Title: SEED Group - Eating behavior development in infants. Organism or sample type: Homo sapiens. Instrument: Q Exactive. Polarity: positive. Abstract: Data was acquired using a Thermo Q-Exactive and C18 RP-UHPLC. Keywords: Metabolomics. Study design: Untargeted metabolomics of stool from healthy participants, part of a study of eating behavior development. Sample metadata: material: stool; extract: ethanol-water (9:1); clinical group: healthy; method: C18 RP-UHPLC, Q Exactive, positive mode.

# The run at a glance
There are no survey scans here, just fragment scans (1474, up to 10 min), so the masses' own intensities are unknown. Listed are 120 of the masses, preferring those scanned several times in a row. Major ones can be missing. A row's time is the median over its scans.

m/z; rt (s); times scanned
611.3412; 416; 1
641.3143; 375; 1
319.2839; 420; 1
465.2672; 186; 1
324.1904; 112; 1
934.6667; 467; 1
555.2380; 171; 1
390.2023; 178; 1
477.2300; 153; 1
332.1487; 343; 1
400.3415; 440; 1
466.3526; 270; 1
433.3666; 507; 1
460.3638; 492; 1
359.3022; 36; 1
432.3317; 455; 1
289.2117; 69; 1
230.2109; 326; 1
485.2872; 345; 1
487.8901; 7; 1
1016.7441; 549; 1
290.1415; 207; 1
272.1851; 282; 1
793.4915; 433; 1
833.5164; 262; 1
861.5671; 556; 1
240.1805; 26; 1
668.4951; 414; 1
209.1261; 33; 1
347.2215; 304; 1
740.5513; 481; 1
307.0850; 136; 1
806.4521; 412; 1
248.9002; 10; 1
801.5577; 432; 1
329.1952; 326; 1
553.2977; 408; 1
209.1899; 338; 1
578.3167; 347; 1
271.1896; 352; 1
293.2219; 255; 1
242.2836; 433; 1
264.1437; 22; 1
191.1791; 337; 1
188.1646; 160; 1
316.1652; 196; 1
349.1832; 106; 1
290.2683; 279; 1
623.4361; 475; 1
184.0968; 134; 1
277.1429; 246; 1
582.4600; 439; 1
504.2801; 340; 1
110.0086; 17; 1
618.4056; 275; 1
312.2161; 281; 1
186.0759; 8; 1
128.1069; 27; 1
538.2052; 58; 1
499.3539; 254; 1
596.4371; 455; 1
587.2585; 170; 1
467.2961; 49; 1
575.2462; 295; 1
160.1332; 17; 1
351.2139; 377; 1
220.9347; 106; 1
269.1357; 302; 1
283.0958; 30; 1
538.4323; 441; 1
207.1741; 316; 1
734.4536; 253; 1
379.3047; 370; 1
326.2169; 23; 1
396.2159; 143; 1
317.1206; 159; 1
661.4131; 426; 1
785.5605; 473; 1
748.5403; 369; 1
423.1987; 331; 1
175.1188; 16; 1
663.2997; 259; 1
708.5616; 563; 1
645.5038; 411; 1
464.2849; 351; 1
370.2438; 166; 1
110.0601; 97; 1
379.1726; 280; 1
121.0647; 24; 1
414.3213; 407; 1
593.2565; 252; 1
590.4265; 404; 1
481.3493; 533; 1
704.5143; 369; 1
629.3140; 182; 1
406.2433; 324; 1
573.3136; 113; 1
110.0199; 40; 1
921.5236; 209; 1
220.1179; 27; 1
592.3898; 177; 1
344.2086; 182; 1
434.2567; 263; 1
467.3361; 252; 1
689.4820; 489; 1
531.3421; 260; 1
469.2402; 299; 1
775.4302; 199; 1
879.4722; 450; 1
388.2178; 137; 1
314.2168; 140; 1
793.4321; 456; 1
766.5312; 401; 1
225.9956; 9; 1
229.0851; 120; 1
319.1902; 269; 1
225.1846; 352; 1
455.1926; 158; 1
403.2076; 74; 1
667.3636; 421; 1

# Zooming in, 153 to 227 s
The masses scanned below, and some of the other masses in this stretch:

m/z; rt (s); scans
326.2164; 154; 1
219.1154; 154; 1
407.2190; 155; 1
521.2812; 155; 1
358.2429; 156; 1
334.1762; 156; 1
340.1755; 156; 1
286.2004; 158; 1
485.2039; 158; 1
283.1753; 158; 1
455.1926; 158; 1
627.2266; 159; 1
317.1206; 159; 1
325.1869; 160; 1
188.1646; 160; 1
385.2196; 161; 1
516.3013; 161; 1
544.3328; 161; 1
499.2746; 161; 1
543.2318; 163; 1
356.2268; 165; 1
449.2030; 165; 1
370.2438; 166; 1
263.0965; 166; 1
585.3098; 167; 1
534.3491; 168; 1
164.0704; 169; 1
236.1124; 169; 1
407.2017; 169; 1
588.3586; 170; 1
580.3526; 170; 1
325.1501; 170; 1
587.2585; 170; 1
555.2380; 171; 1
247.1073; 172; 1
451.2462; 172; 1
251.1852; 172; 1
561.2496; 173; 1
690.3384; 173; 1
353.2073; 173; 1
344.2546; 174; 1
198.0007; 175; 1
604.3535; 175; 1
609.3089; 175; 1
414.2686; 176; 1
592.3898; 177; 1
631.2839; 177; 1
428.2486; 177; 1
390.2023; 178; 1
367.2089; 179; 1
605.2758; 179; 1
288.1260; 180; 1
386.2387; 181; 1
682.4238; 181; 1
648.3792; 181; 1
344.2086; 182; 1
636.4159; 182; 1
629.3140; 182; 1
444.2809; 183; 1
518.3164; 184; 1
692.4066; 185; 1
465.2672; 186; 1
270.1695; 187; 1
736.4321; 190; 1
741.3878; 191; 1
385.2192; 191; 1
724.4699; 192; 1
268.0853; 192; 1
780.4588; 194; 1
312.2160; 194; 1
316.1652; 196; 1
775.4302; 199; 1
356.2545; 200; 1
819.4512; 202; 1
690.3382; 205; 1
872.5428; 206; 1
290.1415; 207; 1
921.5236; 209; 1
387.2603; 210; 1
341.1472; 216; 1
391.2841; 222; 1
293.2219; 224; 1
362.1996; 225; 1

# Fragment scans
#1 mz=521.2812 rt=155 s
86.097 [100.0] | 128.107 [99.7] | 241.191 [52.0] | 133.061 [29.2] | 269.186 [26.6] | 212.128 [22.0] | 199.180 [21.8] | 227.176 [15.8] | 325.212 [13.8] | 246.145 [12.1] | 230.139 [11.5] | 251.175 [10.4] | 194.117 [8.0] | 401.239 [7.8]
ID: Likely formula C22H40N4O10 ([M+H]+, ion C22H41N4O10+).
Peak assignments:
  86.097: C5H12N+
  128.107: C7H14NO+
  133.061: C4H9N2O3+
  194.117: C11H16NO2+
  199.180: C11H23N2O+
  212.128: C11H18NO3+
  227.176: C12H23N2O2+
  230.139: C11H20NO4+
  241.191: C13H25N2O2+
  246.145: C10H20N3O4+
  251.175: C14H23N2O2+
  269.186: C14H25N2O3+
  325.212: C17H29N2O4+

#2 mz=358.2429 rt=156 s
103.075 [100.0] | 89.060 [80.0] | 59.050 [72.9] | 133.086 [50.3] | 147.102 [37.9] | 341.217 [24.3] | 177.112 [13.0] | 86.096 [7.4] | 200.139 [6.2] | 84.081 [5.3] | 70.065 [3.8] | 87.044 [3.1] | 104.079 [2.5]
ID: Likely COCCOCCOCCOCCOCCOCCOCCO (C15H32O8, [M+NH4]+).
Peak assignments:
  59.050: C3H7O+
  89.060: C4H9O2+
  103.075: C5H11O2+ (piece *CCOCCOC)
  147.102: C7H15O3+ (piece *CCOCCOCCOC)
  177.112: C8H17O4+
  341.217: C15H33O8+ (NH3 lost)
Ranked candidates for C15H32O8 [M+NH4]+:
  79% COCCOCCOCCOCCOCCOCCOCCO
  21% something else

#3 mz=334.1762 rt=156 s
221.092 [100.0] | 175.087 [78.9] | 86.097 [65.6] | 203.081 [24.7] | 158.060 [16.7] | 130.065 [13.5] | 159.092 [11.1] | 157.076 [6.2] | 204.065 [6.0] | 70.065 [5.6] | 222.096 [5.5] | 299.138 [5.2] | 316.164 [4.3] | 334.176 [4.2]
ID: Likely formula C17H23N3O4 ([M+H]+, ion C17H24N3O4+). Likely class: Carboxylic acids and derivatives.
Peak assignments:
  70.065: C4H8N+
  86.097: C5H12N+
  130.065: C9H8N+
  157.076: C10H9N2+
  158.060: C10H8NO+
  159.092: C10H11N2+
  175.087: C10H11N2O+
  203.081: C11H11N2O2+
  204.065: C11H10NO3+
  221.092: C11H13N2O3+
  299.138: C17H19N2O3+ (H2O + NH3 lost)
  316.164: C17H22N3O3+ (H2O lost)
  334.176: precursor
Ranked candidates for C17H23N3O4 [M+H]+:
  11% CC(C)CC(N)C(=O)NC(CC1C(=O)Nc2ccccc21)C(=O)O (in silico)
  89% something else

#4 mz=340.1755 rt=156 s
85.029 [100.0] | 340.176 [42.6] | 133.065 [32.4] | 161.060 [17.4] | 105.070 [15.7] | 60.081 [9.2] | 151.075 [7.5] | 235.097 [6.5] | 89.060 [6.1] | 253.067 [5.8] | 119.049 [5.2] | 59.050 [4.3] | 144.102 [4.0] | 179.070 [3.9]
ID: Composition C17H26NO6+; not identified further.
Peak assignments:
  59.050: C3H7O+
  60.081: C3H10N+
  85.029: C4H5O2+
  89.060: C4H9O2+
  105.070: C8H9+
  119.049: C8H7O+
  133.065: C9H9O+
  151.075: C9H11O2+
  161.060: C10H9O2+
  235.097: C13H15O4+
  340.176: precursor

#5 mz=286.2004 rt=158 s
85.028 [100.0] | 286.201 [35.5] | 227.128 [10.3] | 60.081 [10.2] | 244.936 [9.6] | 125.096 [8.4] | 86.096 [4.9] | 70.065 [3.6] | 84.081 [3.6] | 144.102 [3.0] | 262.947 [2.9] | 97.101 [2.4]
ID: CAR 8:1, C15H27NO4, [M+H]+; acylcarnitine by its class-specific fragments.
Peak assignments:
  60.081: C3H10N+
  85.028: C4H5O2+
  86.096: C5H12N+
  125.096: C8H13O+
  227.128: C12H19O4+ (C3H9N lost)
  286.201: precursor

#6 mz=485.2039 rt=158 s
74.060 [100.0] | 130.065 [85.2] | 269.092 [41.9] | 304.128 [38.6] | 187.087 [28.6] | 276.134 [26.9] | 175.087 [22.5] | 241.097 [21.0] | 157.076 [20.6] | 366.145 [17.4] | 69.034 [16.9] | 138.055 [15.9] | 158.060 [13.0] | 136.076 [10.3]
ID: Likely formula C24H28N4O7 ([M+H]+, ion C24H29N4O7+).
Peak assignments:
  69.034: C4H5O+
  74.060: C3H8NO+
  130.065: C9H8N+
  136.076: C8H10NO+
  138.055: C7H8NO2+
  157.076: C10H9N2+
  158.060: C10H8NO+
  175.087: C10H11N2O+
  187.087: C11H11N2O+
  241.097: C14H13N2O2+
  269.092: C15H13N2O3+
  276.134: C14H18N3O3+
  304.128: C15H18N3O4+
  366.145: C20H20N3O4+

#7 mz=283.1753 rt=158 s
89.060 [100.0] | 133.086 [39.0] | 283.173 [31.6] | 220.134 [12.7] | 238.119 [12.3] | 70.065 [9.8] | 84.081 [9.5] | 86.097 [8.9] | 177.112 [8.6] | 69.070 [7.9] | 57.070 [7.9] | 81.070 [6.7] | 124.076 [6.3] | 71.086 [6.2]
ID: [M+H]+ of C12H26O7; best candidate, uncertain: Hexaethylene glycol, OCCOCCOCCOCCOCCOCCO. Likely class: Organooxygen compounds.
Peak assignments:
  57.070: C4H9+
  69.070: C5H9+
  71.086: C5H11+
  81.070: C6H9+
  89.060: C4H9O2+
  177.112: C8H17O4+
  283.173: precursor
Ranked candidates for C12H26O7 [M+H]+:
  58% Hexaethylene glycol, OCCOCCOCCOCCOCCOCCO
  42% something else

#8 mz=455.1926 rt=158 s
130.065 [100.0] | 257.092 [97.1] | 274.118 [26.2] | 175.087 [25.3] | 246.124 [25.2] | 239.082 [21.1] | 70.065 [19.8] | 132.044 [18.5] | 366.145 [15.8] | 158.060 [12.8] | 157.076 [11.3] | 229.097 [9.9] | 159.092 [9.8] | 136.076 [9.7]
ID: Likely formula C23H26N4O6 ([M+H]+, ion C23H27N4O6+).
Peak assignments:
  70.065: C4H8N+
  130.065: C9H8N+
  132.044: C8H6NO+
  136.076: C8H10NO+
  157.076: C10H9N2+
  158.060: C10H8NO+
  159.092: C10H11N2+
  175.087: C10H11N2O+
  229.097: C13H13N2O2+
  239.082: C14H11N2O2+
  246.124: C13H16N3O2+
  257.092: C14H13N2O3+
  274.118: C14H16N3O3+
  366.145: C20H20N3O4+ (C3H7NO2 lost)

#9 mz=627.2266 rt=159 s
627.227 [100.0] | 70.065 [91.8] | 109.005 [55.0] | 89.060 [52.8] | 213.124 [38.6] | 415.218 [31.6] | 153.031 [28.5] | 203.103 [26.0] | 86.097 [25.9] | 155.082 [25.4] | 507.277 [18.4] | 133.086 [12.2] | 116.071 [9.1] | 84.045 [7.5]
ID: Fragments with one fitting formula: 155.082 C7H11N2O2+, 116.071 C5H10NO2+, 89.060 C4H9O2+, 86.097 C5H12N+, 84.045 C4H6NO+, 70.065 C4H8N+.

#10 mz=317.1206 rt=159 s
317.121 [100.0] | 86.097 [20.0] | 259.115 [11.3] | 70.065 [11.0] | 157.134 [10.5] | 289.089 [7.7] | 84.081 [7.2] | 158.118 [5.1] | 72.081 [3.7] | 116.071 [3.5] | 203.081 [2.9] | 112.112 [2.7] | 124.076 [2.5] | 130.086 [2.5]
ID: Precursor loses C2H4 to 289.089. Fragments with one fitting formula: 158.118 C8H16NO2+, 130.086 C6H12NO2+, 124.076 C7H10NO+, 116.071 C5H10NO2+, 112.112 C7H14N+, 86.097 C5H12N+, 84.081 C5H10N+, 72.081 C4H10N+, 70.065 C4H8N+.

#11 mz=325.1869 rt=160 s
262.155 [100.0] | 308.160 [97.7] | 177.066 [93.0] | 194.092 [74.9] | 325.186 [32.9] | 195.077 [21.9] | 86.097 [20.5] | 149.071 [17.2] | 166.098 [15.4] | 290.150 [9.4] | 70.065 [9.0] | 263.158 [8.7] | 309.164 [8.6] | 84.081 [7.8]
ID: Composition C15H25N4O4+; not identified further.
Peak assignments:
  70.065: C4H8N+
  84.081: C5H10N+
  86.097: C5H12N+
  149.071: C8H9N2O+
  166.098: C8H12N3O+
  177.066: C9H9N2O2+
  194.092: C9H12N3O2+
  195.077: C9H11N2O3+
  262.155: C14H20N3O2+ (CH5NO2 lost)
  290.150: C15H20N3O3+ (H2O + NH3 lost)
  308.160: C15H22N3O4+ (NH3 lost)
  325.186: precursor

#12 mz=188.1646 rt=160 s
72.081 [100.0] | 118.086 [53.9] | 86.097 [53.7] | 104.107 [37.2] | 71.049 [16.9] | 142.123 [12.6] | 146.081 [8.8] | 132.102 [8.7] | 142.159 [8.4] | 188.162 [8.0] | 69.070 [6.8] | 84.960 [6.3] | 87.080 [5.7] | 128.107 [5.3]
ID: Likely formula C10H21NO2 ([M+H]+, ion C10H22NO2+).
Peak assignments:
  69.070: C5H9+
  71.049: C4H7O+
  72.081: C4H10N+
  86.097: C5H12N+
  87.080: C5H11O+
  104.107: C5H14NO+ (C5H8O lost)
  118.086: C5H12NO2+ (C5H10 lost)
  128.107: C7H14NO+ (C3H8O lost)
  132.102: C6H14NO2+ (C4H8 lost)
  142.123: C8H16NO+ (C2H6O lost)
  142.159: C9H20N+ (CH2O2 lost)
  188.162: precursor
Ranked candidates for C10H21NO2 [M+H]+:
  6% 2-(pentan-2-ylamino)pentanoic acid, CCCC(C)NC(CCC)C(=O)O
  4% 3-methyl-2-(pentan-2-ylamino)butanoic acid, CCCC(C)NC(C(=O)O)C(C)C
  90% something else

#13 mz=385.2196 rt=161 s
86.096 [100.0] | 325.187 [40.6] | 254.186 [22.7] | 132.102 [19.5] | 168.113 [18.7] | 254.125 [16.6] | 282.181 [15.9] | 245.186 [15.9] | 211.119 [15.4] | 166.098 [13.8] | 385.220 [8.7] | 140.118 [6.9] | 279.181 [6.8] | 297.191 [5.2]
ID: Ion formula probably C16H29N6O5+.
Peak assignments:
  86.096: C5H12N+
  132.102: C6H14NO2+
  140.118: C7H14N3+
  166.098: C8H12N3O+
  168.113: C8H14N3O+
  211.119: C9H15N4O2+
  245.186: C12H25N2O3+
  254.125: C10H16N5O3+
  254.186: C13H24N3O2+
  279.181: C14H23N4O2+
  282.181: C14H24N3O3+
  297.191: C14H25N4O3+ (C2H4N2O2 lost)
  325.187: C15H25N4O4+ (CH4N2O lost)
  385.220: precursor

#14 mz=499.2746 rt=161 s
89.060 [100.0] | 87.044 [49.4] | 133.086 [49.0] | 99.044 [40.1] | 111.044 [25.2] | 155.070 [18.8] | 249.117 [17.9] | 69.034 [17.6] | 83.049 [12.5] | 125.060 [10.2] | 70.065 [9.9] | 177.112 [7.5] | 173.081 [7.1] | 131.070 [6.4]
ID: Likely formula C22H42O12 ([M+H]+, ion C22H43O12+).
Peak assignments:
  69.034: C4H5O+
  83.049: C5H7O+
  87.044: C4H7O2+
  89.060: C4H9O2+
  99.044: C5H7O2+
  111.044: C6H7O2+
  125.060: C7H9O2+
  131.070: C6H11O3+
  155.070: C8H11O3+
  173.081: C8H13O4+
  177.112: C8H17O4+
Ranked candidates for C22H42O12 [M+H]+:
  43% OCCOCCOCCOCCOC1COC2C(OCCOCCOCCOCCO)COC12
  11% O=C(CCCCC(=O)OCCOCCOCCOCCO)OCCOCCOCCOCCO
  46% something else

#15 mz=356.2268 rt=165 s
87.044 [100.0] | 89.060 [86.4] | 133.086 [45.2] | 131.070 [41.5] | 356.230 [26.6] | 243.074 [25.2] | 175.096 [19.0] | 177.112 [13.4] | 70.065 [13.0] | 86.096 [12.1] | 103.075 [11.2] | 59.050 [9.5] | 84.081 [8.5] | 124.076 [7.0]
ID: Ion formula probably C15H34NO8+.
Peak assignments:
  59.050: C3H7O+
  87.044: C4H7O2+
  89.060: C4H9O2+
  103.075: C5H11O2+
  131.070: C6H11O3+
  175.096: C8H15O4+
  177.112: C8H17O4+
  356.230: precursor
Ranked candidates for C15H30O8 [M+NH4]+:
  22% COCCOCCOCCOCCOCCOCCC(=O)OC
  78% something else

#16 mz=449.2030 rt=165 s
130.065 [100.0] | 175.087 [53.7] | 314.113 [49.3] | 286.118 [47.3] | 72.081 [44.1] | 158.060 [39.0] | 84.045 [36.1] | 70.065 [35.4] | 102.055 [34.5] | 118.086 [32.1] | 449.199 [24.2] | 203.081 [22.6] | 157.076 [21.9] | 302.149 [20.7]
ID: Likely formula C21H28N4O7 ([M+H]+, ion C21H29N4O7+).
Peak assignments:
  70.065: C4H8N+
  72.081: C4H10N+
  84.045: C4H6NO+
  102.055: C4H8NO2+
  118.086: C5H12NO2+
  130.065: C9H8N+
  157.076: C10H9N2+
  158.060: C10H8NO+
  175.087: C10H11N2O+
  203.081: C11H11N2O2+
  286.118: C15H16N3O3+
  302.149: C16H20N3O3+
  314.113: C16H16N3O4+
  449.199: precursor

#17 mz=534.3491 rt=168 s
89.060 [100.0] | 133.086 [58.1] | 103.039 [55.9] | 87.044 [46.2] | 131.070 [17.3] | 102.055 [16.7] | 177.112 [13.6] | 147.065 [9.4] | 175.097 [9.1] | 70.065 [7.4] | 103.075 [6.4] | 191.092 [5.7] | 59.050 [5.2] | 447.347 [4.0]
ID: Likely formula C23H48O12 ([M+NH4]+, ion C23H52NO12+). Likely class: Organooxygen compounds.
Peak assignments:
  59.050: C3H7O+
  87.044: C4H7O2+
  89.060: C4H9O2+
  103.039: C4H7O3+
  103.075: C5H11O2+
  131.070: C6H11O3+
  147.065: C6H11O4+
  175.097: C8H15O4+
  177.112: C8H17O4+
  191.092: C8H15O5+
Ranked candidates for C23H48O12 [M+NH4]+:
  43% COCCOCCOCCOCCOCCOCCOCCOCCOCCOCCOCCO
  4% CC(O)COCCOCCOCCOCCOCCOCCOCCOCCOCCOCCO
  53% something else

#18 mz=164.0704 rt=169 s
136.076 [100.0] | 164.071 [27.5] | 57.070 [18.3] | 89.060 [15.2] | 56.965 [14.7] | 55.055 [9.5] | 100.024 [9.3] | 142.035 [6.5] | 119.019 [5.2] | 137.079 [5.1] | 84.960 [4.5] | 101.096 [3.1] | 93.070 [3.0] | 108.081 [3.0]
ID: Composition C9H10NO2+; not identified further.
Peak assignments:
  55.055: C4H7+
  136.076: C8H10NO+ (CO lost)
  164.071: precursor

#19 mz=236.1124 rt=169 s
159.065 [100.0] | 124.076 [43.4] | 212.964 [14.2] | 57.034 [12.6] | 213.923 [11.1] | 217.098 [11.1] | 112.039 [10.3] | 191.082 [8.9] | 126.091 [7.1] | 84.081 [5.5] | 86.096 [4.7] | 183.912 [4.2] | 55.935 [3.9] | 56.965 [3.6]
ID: Composition C9H18NO6+; not identified further.
Peak assignments:
  57.034: C3H5O+
  159.065: C7H11O4+ (C2H7NO2 lost)

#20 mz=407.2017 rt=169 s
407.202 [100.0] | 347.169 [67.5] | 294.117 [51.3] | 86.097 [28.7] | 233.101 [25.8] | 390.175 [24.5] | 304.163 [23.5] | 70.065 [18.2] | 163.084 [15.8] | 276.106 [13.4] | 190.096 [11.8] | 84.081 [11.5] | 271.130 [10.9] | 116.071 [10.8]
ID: Precursor loses NH3 to 390.175. Fragments with one fitting formula: 116.071 C5H10NO2+, 86.097 C5H12N+, 84.081 C5H10N+, 70.065 C4H8N+.

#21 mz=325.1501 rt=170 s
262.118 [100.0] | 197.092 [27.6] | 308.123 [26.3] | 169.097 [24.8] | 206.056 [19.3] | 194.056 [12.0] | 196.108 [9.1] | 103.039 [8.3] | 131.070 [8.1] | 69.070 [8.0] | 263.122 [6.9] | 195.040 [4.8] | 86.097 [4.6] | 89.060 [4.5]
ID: Composition C14H21N4O5+; not identified further. Likely class: Carboxylic acids and derivatives.
Peak assignments:
  69.070: C5H9+
  86.097: C5H12N+
  89.060: C4H9O2+
  103.039: C4H7O3+
  131.070: C6H11O3+
  169.097: C8H13N2O2+
  194.056: C8H8N3O3+
  195.040: C8H7N2O4+
  196.108: C9H14N3O2+
  197.092: C9H13N2O3+
  206.056: C9H8N3O3+
  262.118: C13H16N3O3+ (CH5NO2 lost)
  308.123: C14H18N3O5+ (NH3 lost)

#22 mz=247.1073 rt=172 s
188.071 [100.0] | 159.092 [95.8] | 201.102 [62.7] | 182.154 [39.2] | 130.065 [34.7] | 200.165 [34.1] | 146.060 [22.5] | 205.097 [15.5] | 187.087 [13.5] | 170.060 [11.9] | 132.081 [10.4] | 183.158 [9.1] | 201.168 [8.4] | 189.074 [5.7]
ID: N-Acetyltryptophan, C13H14N2O3, [M+H]+, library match (level 2). SMILES c1cccc2c(CC(NC(C)=O)C(=O)O)c[nH]c12.
Peak assignments:
  130.065: C9H8N+ indolylmethyl (quinolinium)
  132.081: C9H10N+ (piece *Cc1c[nH]c2ccccc12)
  146.060: C9H8NO+
  159.092: C10H11N2+ tryptophan immonium
  170.060: C11H8NO+ (C2H7NO2 lost)
  187.087: C11H11N2O+ (C2H4O2 lost)
  188.071: C11H10NO2+ (piece *C(Cc1c[nH]c2ccccc12)C(=O)O)
  201.102: C12H13N2O+ (CH2O2 lost)
  205.097: C11H13N2O2+ (C2H2O lost)

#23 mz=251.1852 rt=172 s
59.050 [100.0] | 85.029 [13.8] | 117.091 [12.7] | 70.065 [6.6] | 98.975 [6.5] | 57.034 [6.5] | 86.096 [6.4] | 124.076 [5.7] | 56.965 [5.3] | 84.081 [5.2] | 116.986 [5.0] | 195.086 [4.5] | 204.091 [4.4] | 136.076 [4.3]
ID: Likely formula C12H26O5 ([M+H]+, ion C12H27O5+).
Peak assignments:
  57.034: C3H5O+
  59.050: C3H7O+
  85.029: C4H5O2+
  117.091: C6H13O2+
Ranked candidates for C12H26O5 [M+H]+:
  48% Tetrapropylene glycol, CC(O)COC(C)COC(C)COC(C)CO
  4% CC(O)COC(C)COCC(C)OCC(C)O
  48% something else

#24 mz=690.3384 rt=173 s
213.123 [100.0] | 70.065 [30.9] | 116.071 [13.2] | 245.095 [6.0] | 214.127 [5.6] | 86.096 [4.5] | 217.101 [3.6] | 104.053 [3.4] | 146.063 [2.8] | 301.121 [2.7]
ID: Composition C30H52N5O11S+; not identified further.
Peak assignments:
  70.065: C4H8N+
  86.096: C5H12N+
  116.071: C5H10NO2+
  213.123: C10H17N2O3+

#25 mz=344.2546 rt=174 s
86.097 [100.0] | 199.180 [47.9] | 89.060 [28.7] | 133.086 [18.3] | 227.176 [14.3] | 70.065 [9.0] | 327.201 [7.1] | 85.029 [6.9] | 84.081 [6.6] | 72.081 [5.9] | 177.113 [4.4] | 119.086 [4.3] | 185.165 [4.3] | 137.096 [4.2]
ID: Likely formula C17H33N3O4 ([M+H]+, ion C17H34N3O4+).
Peak assignments:
  70.065: C4H8N+
  72.081: C4H10N+
  84.081: C5H10N+
  85.029: C4H5O2+
  86.097: C5H12N+
  119.086: C9H11+
  137.096: C9H13O+
  185.165: C10H21N2O+
  199.180: C11H23N2O+
  227.176: C12H23N2O2+

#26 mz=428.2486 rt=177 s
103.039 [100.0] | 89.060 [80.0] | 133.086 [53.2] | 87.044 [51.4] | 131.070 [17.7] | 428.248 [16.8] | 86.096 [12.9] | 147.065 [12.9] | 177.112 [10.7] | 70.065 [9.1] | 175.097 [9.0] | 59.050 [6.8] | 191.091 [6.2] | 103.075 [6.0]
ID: Ion formula probably C18H38NO10+.
Peak assignments:
  59.050: C3H7O+
  87.044: C4H7O2+
  89.060: C4H9O2+
  103.039: C4H7O3+
  103.075: C5H11O2+
  131.070: C6H11O3+
  147.065: C6H11O4+
  175.097: C8H15O4+
  177.112: C8H17O4+
  191.091: C8H15O5+
  428.248: precursor

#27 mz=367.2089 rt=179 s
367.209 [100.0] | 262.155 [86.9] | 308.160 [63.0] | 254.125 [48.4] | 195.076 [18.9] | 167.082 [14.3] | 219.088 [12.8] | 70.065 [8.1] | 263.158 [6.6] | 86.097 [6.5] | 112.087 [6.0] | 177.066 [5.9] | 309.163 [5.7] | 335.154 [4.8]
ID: Formula C16H26N6O4 ([M+H]+), rings plus double bonds: 7. No structure assigned.
Peak assignments:
  70.065: C4H8N+
  86.097: C5H12N+
  112.087: C5H10N3+
  167.082: C8H11N2O2+
  177.066: C9H9N2O2+
  195.076: C9H11N2O3+
  219.088: C10H11N4O2+
  254.125: C10H16N5O3+
  262.155: C14H20N3O2+
  308.160: C15H22N3O4+ (CH5N3 lost)
  367.209: precursor

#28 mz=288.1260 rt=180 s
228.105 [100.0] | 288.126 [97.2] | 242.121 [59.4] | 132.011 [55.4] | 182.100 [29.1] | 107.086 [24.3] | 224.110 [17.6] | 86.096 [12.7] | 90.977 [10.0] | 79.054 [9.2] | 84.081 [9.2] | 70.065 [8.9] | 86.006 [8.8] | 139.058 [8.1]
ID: Likely formula C13H21NO4S ([M+H]+, ion C13H22NO4S+).
Peak assignments:
  70.065: C4H8N+
  79.054: C6H7+
  84.081: C5H10N+
  86.006: C3H4NS+
  86.096: C5H12N+
  107.086: C8H11+
  132.011: C4H6NO2S+
  139.058: C8H11S+
  182.100: C10H16NS+
  224.110: C12H18NOS+ (CH2O2 + H2O lost)
  228.105: C11H18NO2S+ (C2H4O2 lost)
  242.121: C12H20NO2S+ (CH2O2 lost)
  288.126: precursor

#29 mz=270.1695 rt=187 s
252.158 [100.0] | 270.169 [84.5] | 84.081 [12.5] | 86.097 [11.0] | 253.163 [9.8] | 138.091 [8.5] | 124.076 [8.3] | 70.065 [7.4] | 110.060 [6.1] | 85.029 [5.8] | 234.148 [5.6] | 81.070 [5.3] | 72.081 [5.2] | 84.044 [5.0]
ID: Composition C14H24NO4+; not identified further.
Peak assignments:
  70.065: C4H8N+
  72.081: C4H10N+
  81.070: C6H9+
  84.044: C4H6NO+
  84.081: C5H10N+
  85.029: C4H5O2+
  86.097: C5H12N+
  110.060: C6H8NO+
  124.076: C7H10NO+
  138.091: C8H12NO+
  234.148: C14H20NO2+ (2 H2O lost)
  252.158: C14H22NO3+ (H2O lost)
  270.169: precursor
Ranked candidates for C14H23NO4 [M+H]+:
  13% O=C(O)CCCCCCCC(=O)C=CC=NCCO
  3% CCCCCCCC(O)=C1C(=O)C(CCO)N=C1O (in silico)
  84% something else

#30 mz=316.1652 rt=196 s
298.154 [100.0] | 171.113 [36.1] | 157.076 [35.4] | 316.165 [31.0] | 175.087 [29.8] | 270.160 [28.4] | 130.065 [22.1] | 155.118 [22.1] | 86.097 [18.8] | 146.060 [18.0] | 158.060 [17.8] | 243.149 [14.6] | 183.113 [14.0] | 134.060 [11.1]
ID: [M+H]+ of C17H21N3O3; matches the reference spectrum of CC(C)CC1NC(=O)C2CC3(O)c4ccccc4NC3N2C1=O. A positional isomer or stereoisomer could give the same spectrum.
Peak assignments:
  86.097: C5H12N+
  130.065: C9H8N+
  134.060: C8H8NO+
  146.060: C9H8NO+
  155.118: C8H15N2O+
  157.076: C10H9N2+
  158.060: C10H8NO+
  171.113: C8H15N2O2+
  175.087: C10H11N2O+
  183.113: C9H15N2O2+
  243.149: C15H19N2O+ (C2H3NO2 lost)
  270.160: C16H20N3O+ (CH2O2 lost)
  298.154: C17H20N3O2+ (H2O lost)
  316.165: precursor

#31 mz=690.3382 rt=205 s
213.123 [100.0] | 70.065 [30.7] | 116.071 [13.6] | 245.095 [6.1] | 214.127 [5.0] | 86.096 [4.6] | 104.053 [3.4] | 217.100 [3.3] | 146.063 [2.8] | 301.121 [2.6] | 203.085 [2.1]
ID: Composition C30H52N5O11S+; not identified further.
Peak assignments:
  70.065: C4H8N+
  86.096: C5H12N+
  116.071: C5H10NO2+
  213.123: C10H17N2O3+

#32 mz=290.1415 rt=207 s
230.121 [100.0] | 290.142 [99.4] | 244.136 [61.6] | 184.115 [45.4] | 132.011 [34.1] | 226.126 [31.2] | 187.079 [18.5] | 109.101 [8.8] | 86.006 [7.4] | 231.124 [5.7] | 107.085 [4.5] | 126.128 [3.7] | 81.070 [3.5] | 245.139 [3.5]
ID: Likely formula C13H23NO4S ([M+H]+, ion C13H24NO4S+).
Peak assignments:
  86.006: C3H4NS+
  107.085: C8H11+
  109.101: C8H13+
  132.011: C4H6NO2S+
  184.115: C10H18NS+
  187.079: C9H15O2S+
  226.126: C12H20NOS+ (CH2O2 + H2O lost)
  230.121: C11H20NO2S+ (C2H4O2 lost)
  244.136: C12H22NO2S+ (CH2O2 lost)
  290.142: precursor

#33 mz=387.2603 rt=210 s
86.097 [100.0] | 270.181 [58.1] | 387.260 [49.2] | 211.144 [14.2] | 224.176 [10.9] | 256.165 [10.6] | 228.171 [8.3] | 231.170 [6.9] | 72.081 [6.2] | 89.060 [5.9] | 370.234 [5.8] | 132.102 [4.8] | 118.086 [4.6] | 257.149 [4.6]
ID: Likely formula C18H34N4O5 ([M+H]+, ion C18H35N4O5+).
Peak assignments:
  72.081: C4H10N+
  86.097: C5H12N+
  118.086: C5H12NO2+
  132.102: C6H14NO2+
  211.144: C11H19N2O2+
  224.176: C12H22N3O+
  228.171: C11H22N3O2+
  231.170: C11H23N2O3+
  256.165: C12H22N3O3+
  257.149: C12H21N2O4+
  270.181: C13H24N3O3+
  370.234: C18H32N3O5+ (NH3 lost)
  387.260: precursor

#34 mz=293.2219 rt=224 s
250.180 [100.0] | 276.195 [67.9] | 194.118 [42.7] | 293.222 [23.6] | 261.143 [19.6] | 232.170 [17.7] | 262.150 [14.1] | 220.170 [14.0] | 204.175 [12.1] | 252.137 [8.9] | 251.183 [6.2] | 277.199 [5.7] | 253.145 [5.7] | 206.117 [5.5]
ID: Composition C17H29N2O2+; not identified further.
Peak assignments:
  194.118: C11H16NO2+ (C6H13N lost)
  204.175: C14H22N+ (C3H7NO2 lost)
  206.117: C12H16NO2+ (C5H13N lost)
  220.170: C14H22NO+ (C3H7NO lost)
  232.170: C15H22NO+ (C2H7NO lost)
  250.180: C15H24NO2+ (C2H5N lost)
  276.195: C17H26NO2+ (NH3 lost)
  293.222: precursor

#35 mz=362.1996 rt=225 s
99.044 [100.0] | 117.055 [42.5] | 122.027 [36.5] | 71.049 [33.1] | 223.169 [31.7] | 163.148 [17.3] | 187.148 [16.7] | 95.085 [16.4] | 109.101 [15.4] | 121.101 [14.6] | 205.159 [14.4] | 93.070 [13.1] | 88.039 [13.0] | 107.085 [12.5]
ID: Likely formula C17H31NO5S ([M+H]+, ion C17H32NO5S+).
Peak assignments:
  71.049: C4H7O+
  88.039: C3H6NO2+
  93.070: C7H9+
  95.085: C7H11+
  99.044: C5H7O2+
  107.085: C8H11+
  109.101: C8H13+
  117.055: C5H9O3+
  121.101: C9H13+
  122.027: C3H8NO2S+
  163.148: C12H19+
  187.148: C14H19+
  205.159: C14H21O+
  223.169: C14H23O2+

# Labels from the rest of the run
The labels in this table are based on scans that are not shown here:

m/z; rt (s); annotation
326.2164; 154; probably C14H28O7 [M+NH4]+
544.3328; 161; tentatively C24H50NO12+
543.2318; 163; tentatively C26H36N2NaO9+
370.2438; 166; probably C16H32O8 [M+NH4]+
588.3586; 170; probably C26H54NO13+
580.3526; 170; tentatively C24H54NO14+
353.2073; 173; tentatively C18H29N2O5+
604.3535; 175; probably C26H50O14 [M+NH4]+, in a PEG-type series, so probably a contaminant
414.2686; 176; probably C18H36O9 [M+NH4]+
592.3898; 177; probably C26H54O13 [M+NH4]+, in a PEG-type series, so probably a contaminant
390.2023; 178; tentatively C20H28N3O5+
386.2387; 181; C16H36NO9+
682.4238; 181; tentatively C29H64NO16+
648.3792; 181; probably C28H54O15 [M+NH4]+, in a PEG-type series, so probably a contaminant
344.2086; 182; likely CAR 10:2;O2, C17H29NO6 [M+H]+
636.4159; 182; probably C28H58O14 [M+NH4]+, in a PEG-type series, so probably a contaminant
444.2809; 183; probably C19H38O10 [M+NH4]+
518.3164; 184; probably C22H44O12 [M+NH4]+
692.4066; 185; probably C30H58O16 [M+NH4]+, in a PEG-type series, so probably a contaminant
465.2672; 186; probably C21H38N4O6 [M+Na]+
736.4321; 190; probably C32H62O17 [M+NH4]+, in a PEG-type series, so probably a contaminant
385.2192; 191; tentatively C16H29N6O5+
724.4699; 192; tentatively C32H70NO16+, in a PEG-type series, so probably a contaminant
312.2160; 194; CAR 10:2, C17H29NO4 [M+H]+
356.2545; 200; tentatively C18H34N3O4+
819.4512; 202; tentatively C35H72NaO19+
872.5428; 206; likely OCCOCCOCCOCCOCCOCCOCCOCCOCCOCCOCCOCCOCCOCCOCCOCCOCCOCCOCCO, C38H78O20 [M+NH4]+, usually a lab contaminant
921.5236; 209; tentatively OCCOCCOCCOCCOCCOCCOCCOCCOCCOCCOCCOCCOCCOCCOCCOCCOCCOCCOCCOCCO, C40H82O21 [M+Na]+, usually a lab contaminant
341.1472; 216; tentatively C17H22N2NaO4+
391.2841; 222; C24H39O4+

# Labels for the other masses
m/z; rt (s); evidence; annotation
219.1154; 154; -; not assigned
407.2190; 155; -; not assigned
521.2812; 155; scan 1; probably C22H40N4O10 [M+H]+
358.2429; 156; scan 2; likely COCCOCCOCCOCCOCCOCCOCCO, C15H32O8 [M+NH4]+, usually a lab contaminant
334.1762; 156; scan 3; probably C17H23N3O4 [M+H]+
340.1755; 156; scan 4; C17H26NO6+
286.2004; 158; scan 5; CAR 8:1, C15H27NO4 [M+H]+
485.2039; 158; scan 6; probably C24H28N4O7 [M+H]+
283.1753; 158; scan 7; tentatively Hexaethylene glycol, C12H26O7 [M+H]+, usually a lab contaminant
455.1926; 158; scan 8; probably C23H26N4O6 [M+H]+
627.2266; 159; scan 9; not assigned
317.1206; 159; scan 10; not assigned
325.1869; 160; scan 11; C15H25N4O4+
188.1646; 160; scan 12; probably C10H21NO2 [M+H]+
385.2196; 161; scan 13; tentatively C16H29N6O5+
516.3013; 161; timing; probably [M+NH4]+ of the molecule that gives 499.2746 (C22H42O12)
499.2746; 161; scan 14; probably C22H42O12 [M+H]+
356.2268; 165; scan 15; tentatively C15H34NO8+
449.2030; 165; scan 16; probably C21H28N4O7 [M+H]+
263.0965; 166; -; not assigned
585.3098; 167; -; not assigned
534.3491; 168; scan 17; probably C23H48O12 [M+NH4]+
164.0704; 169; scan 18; C9H10NO2+
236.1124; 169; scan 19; C9H18NO6+
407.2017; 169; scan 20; not assigned
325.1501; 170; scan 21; C14H21N4O5+
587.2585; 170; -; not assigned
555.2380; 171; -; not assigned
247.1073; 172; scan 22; putatively N-Acetyltryptophan, C13H14N2O3 [M+H]+
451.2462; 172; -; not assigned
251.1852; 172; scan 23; probably C12H26O5 [M+H]+
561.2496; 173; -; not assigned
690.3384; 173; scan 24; C30H52N5O11S+
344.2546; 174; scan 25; probably C17H33N3O4 [M+H]+
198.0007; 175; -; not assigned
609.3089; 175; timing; probably [M+Na]+ of the molecule that gives 604.3535 (C26H50O14), in a PEG-type series, so probably a contaminant
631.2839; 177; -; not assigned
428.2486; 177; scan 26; tentatively C18H38NO10+
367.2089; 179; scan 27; probably C16H26N6O4 [M+H]+
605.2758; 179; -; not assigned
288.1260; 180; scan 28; probably C13H21NO4S [M+H]+
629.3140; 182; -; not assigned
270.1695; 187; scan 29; C14H24NO4+
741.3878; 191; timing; probably [M+Na]+ of the molecule that gives 736.4321 (C32H62O17), in a PEG-type series, so probably a contaminant
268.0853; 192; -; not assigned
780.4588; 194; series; likely an ethoxylated polymer, in a series with steps of C2H4O
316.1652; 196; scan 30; putatively CC(C)CC1NC(=O)C2CC3(O)c4ccccc4NC3N2C1=O or an isomer, C17H21N3O3 [M+H]+
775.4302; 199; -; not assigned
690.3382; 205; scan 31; C30H52N5O11S+
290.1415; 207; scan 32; probably C13H23NO4S [M+H]+
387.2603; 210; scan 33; probably C18H34N4O5 [M+H]+
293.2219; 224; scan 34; C17H29N2O2+
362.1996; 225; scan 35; probably C17H31NO5S [M+H]+

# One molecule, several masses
- At 161 s, 2 masses probably come from one molecule, C22H42O12: 499.2746 [M+H]+ and 516.3013 [M+NH4]+.
- At 175 s, 2 masses probably come from one molecule, C26H50O14, in a PEG-type series, so probably a contaminant: 604.3535 [M+NH4]+ and 609.3089 [M+Na]+.
- At 190 s, 2 masses probably come from one molecule, C32H62O17, in a PEG-type series, so probably a contaminant: 736.4321 [M+NH4]+ and 741.3878 [M+Na]+.